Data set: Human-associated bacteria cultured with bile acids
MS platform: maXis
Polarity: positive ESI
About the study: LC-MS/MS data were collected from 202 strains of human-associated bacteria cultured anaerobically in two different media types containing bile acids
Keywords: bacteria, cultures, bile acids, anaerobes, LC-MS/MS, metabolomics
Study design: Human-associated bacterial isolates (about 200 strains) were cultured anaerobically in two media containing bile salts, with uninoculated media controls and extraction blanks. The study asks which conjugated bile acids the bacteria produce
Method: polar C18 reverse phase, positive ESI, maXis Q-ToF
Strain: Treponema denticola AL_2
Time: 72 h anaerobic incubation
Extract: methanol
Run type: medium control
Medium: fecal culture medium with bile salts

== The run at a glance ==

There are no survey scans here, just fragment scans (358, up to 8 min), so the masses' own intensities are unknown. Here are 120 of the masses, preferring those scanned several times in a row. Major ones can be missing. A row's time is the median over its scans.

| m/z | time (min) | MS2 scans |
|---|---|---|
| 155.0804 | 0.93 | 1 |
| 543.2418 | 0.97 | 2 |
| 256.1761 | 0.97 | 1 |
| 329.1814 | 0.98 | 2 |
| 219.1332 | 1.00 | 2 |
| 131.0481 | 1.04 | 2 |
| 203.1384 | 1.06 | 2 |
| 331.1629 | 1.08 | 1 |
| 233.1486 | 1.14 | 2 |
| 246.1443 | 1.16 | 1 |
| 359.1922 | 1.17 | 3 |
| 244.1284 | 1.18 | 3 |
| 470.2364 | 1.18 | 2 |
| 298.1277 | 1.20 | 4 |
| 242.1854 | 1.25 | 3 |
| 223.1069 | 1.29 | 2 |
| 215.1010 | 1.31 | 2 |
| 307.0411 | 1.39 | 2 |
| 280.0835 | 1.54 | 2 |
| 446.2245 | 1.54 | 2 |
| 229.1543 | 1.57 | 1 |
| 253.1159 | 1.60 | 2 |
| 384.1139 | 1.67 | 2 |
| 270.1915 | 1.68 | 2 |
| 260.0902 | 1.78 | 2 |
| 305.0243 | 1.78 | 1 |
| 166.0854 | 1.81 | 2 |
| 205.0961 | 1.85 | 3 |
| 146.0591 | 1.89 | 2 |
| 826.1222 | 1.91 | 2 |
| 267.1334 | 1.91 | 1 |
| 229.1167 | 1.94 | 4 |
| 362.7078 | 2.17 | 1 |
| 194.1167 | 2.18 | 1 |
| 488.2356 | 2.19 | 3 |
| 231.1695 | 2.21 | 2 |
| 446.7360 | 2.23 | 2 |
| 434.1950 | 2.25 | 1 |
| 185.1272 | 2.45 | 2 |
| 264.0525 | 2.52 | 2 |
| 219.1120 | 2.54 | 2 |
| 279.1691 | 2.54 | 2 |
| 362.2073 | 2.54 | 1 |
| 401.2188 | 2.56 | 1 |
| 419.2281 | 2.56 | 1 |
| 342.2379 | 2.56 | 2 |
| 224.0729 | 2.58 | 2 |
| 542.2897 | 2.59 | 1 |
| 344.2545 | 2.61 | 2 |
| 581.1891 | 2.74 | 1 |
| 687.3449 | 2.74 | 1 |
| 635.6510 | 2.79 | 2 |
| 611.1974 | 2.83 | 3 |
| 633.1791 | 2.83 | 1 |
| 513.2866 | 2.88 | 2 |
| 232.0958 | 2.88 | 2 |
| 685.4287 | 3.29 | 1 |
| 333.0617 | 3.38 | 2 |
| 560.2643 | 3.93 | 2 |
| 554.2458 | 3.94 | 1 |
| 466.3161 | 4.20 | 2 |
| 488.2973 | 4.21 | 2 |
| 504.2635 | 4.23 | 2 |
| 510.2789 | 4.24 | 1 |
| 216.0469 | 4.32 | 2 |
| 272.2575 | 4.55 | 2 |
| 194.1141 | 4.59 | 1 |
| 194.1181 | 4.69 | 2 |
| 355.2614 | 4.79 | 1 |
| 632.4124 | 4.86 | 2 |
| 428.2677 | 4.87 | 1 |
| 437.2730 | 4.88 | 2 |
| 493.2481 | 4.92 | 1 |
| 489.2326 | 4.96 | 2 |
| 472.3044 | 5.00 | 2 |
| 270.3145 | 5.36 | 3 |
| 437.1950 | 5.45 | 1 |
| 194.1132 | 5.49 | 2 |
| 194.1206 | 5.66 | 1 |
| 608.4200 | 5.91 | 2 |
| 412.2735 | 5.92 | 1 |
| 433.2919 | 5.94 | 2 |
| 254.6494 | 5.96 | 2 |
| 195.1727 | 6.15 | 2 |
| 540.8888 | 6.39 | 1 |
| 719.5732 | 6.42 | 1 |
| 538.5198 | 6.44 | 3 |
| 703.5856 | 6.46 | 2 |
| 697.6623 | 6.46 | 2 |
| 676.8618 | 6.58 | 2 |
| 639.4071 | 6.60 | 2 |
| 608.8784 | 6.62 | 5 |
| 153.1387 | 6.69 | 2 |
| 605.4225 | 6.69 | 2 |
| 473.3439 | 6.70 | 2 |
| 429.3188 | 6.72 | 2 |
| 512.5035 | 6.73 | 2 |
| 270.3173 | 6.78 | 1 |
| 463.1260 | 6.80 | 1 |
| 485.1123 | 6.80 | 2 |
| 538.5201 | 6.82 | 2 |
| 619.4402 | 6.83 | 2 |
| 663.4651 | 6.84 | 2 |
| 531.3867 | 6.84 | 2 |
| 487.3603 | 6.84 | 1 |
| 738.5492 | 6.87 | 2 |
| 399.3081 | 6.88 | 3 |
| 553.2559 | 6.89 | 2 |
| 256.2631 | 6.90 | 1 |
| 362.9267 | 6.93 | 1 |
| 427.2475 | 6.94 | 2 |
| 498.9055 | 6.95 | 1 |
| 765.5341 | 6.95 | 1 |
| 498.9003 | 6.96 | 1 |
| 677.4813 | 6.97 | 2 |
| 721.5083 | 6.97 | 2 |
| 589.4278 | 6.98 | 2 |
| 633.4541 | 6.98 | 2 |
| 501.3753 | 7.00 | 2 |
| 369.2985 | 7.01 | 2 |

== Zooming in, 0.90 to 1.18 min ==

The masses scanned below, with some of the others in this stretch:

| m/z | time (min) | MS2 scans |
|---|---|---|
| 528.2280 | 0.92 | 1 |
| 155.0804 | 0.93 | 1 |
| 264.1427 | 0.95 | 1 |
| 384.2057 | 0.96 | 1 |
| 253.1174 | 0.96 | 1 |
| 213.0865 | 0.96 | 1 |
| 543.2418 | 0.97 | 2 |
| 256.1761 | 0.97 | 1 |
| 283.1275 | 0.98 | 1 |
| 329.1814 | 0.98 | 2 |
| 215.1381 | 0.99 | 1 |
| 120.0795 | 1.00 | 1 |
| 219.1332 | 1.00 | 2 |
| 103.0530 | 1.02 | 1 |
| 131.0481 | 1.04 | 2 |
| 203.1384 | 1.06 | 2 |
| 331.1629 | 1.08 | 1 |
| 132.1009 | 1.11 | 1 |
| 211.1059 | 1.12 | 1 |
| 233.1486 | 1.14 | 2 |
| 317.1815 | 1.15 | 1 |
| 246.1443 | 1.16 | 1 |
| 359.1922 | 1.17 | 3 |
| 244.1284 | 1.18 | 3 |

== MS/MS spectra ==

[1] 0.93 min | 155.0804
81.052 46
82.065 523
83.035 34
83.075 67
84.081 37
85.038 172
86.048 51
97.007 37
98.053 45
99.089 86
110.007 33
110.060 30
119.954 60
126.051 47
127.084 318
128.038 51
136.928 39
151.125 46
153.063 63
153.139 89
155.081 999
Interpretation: Losses from the precursor: CO to 127.084. Small ions: 84.081 C5H10N+, 82.065 C5H8N+. No formula scored well. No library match.

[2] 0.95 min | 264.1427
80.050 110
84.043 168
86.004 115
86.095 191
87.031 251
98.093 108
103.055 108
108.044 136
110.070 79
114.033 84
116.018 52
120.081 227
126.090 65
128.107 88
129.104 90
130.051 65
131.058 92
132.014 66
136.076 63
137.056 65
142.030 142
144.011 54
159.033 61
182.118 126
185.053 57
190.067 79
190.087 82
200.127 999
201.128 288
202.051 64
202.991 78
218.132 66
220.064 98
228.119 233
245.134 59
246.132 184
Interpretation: Losses from the precursor: H2O to 246.132, CH2O2 + H2O to 200.127. Likely formula C11H21NO6 ([M+H]+, ion C11H22NO6+). This scan alone may not settle the call.
Ranked candidates for C11H21NO6 [M+H]+: CC(C)CC(NCC(=O)C(O)C(O)CO)C(=O)O, p=14%; CC(C)CC(NCC1(O)OCC(O)C1O)C(=O)O (in silico), p=12%; something else, p=74%

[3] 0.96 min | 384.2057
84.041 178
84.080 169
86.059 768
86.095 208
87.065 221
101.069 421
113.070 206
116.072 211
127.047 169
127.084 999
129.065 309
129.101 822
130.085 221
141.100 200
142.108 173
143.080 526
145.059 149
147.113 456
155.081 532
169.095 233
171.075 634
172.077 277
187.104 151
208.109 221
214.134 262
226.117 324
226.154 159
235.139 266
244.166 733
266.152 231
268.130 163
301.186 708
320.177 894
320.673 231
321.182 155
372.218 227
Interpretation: Small ions: 142.108 C5H12N5+, 84.080 C5H10N+. No formula scored well. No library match.

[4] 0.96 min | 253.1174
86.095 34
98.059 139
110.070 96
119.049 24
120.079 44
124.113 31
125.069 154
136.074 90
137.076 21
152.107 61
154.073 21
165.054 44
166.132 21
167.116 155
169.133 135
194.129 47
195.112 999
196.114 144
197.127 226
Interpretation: Ranked ion formulas (unconfirmed): C12H17N2O4+, score 0.10. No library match.

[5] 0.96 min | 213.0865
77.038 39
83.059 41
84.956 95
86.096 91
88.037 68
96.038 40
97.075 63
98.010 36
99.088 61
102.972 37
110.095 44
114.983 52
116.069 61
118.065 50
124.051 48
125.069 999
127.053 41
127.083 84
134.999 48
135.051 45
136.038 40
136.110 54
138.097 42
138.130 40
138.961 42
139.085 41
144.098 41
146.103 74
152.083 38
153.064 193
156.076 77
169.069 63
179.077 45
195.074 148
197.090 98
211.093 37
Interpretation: Losses from the precursor: C2H4O2 to 153.064. Composition C9H13N2O4+; not identified further. This scan alone may not settle the call.

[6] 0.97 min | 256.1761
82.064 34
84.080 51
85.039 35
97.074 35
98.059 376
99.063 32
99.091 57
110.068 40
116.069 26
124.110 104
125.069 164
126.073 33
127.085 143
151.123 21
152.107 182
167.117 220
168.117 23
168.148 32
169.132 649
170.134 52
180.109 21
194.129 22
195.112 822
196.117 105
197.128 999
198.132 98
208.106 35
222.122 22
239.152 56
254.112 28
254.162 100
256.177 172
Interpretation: Tentative composition C11H22N5O2+. Class: Carboxylic acids and derivatives.
Ranked candidates for C11H21N5O2 [M+H]+: CC(C)C1NC(=O)C(CCCNC(=N)N)NC1=O (in silico), p=16%; something else, p=84%

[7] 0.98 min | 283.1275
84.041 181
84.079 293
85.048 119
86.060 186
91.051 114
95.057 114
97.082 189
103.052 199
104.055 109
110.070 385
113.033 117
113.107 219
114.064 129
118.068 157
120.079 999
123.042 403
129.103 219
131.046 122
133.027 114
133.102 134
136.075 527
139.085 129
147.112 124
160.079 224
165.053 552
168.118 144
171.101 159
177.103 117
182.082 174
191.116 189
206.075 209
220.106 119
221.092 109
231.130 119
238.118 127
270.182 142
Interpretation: Tentative composition C13H19N2O5+. This scan alone may not settle the call.

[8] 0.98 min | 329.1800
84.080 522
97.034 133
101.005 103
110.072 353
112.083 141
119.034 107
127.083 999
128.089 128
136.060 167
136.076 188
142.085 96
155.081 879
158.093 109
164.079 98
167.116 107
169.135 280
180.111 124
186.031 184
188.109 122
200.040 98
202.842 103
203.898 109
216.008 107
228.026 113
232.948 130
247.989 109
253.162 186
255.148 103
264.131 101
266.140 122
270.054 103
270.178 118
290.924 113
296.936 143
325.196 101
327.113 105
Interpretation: Tentative composition C14H25N4O5+. This scan alone may not settle the call.

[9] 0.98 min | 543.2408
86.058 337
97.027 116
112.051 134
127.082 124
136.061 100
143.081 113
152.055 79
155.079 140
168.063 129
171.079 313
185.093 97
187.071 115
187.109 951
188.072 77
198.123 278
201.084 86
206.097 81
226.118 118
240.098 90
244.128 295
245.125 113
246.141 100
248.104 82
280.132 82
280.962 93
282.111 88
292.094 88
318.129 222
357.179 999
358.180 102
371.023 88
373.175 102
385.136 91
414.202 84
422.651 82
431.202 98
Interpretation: Likely formula C22H34N6O10 ([M+H]+, ion C22H35N6O10+). This scan alone may not settle the call.

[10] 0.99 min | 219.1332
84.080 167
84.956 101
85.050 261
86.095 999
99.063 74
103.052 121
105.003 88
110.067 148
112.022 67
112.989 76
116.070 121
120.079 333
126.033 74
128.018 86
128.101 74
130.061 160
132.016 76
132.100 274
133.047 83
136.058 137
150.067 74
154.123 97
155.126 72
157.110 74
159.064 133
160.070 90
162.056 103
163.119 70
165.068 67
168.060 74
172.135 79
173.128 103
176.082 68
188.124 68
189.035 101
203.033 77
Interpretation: Losses from the precursor: CH2O2 to 173.128. Tentative composition C9H19N2O4+. This scan alone may not settle the call.

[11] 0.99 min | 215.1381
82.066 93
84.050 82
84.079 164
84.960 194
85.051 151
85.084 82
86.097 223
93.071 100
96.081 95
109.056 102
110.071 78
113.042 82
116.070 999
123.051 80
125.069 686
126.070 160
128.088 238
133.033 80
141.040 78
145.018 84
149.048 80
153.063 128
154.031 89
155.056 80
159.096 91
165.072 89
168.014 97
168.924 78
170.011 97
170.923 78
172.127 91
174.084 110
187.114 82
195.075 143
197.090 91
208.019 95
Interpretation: Composition C10H19N2O3+; not identified further. This scan alone may not settle the call. Much of the strong signal is not assigned to this ion.

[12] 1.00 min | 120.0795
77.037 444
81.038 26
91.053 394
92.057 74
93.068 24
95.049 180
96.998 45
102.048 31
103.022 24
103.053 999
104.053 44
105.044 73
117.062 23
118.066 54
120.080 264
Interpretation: Losses from the precursor: NH3 to 103.053. Small ions: 118.066 C8H8N+. No formula scored well. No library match.

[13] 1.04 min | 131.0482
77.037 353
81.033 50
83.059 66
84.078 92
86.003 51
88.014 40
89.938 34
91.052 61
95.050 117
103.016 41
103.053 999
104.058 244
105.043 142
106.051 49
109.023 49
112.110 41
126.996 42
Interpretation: Losses from the precursor: CO to 103.053. Small ions: 103.053 C8H7+. No formula scored well. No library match.

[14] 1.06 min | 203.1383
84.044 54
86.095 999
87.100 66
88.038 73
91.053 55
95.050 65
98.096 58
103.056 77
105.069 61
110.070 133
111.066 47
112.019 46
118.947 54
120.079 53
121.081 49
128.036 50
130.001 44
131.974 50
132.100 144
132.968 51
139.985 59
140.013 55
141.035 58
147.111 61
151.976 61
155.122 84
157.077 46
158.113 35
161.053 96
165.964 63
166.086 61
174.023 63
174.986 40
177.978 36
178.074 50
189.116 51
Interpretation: Tentative composition C9H19N2O3+.

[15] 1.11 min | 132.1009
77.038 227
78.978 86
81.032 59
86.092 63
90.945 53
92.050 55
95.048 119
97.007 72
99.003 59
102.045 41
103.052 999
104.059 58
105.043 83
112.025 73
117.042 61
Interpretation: Tentative composition C6H14NO2+. Much of the strong signal is not assigned to this ion.

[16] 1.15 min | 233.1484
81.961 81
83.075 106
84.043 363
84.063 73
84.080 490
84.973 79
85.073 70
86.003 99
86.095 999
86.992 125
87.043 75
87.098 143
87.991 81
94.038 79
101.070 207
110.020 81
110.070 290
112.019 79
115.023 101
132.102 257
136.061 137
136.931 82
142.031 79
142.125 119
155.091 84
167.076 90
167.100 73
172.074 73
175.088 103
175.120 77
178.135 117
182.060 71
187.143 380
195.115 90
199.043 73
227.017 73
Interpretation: Losses from the precursor: CH2O2 to 187.143. Composition C10H21N2O4+; not identified further. This scan alone may not settle the call.

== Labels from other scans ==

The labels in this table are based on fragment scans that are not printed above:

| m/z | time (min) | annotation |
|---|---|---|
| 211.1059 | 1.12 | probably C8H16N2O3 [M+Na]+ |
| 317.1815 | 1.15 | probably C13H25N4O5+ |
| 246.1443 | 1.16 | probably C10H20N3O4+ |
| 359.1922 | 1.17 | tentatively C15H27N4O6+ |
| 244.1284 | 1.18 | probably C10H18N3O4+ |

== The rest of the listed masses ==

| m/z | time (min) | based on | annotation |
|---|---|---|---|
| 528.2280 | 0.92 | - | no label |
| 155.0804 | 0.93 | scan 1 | no label |
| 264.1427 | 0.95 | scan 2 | probably C11H21NO6 [M+H]+ |
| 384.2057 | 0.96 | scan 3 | no label |
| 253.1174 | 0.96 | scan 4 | no label |
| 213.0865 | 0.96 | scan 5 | probably C9H13N2O4+ |
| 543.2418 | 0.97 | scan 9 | probably C22H34N6O10 [M+H]+ |
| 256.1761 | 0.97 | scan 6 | tentatively C11H22N5O2+ |
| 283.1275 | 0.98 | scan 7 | tentatively C13H19N2O5+ |
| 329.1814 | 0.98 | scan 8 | tentatively C14H25N4O5+ |
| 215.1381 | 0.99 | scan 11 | probably C10H19N2O3+ (the spectrum may be mixed) |
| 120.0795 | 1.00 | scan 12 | no label |
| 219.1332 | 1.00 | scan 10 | tentatively C9H19N2O4+ |
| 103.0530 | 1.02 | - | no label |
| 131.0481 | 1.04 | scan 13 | no label |
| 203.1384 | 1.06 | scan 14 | tentatively C9H19N2O3+ |
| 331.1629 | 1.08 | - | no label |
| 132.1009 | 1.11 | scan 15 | tentatively C6H14NO2+ (the spectrum may be mixed) |
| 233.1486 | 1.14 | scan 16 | probably C10H21N2O4+ |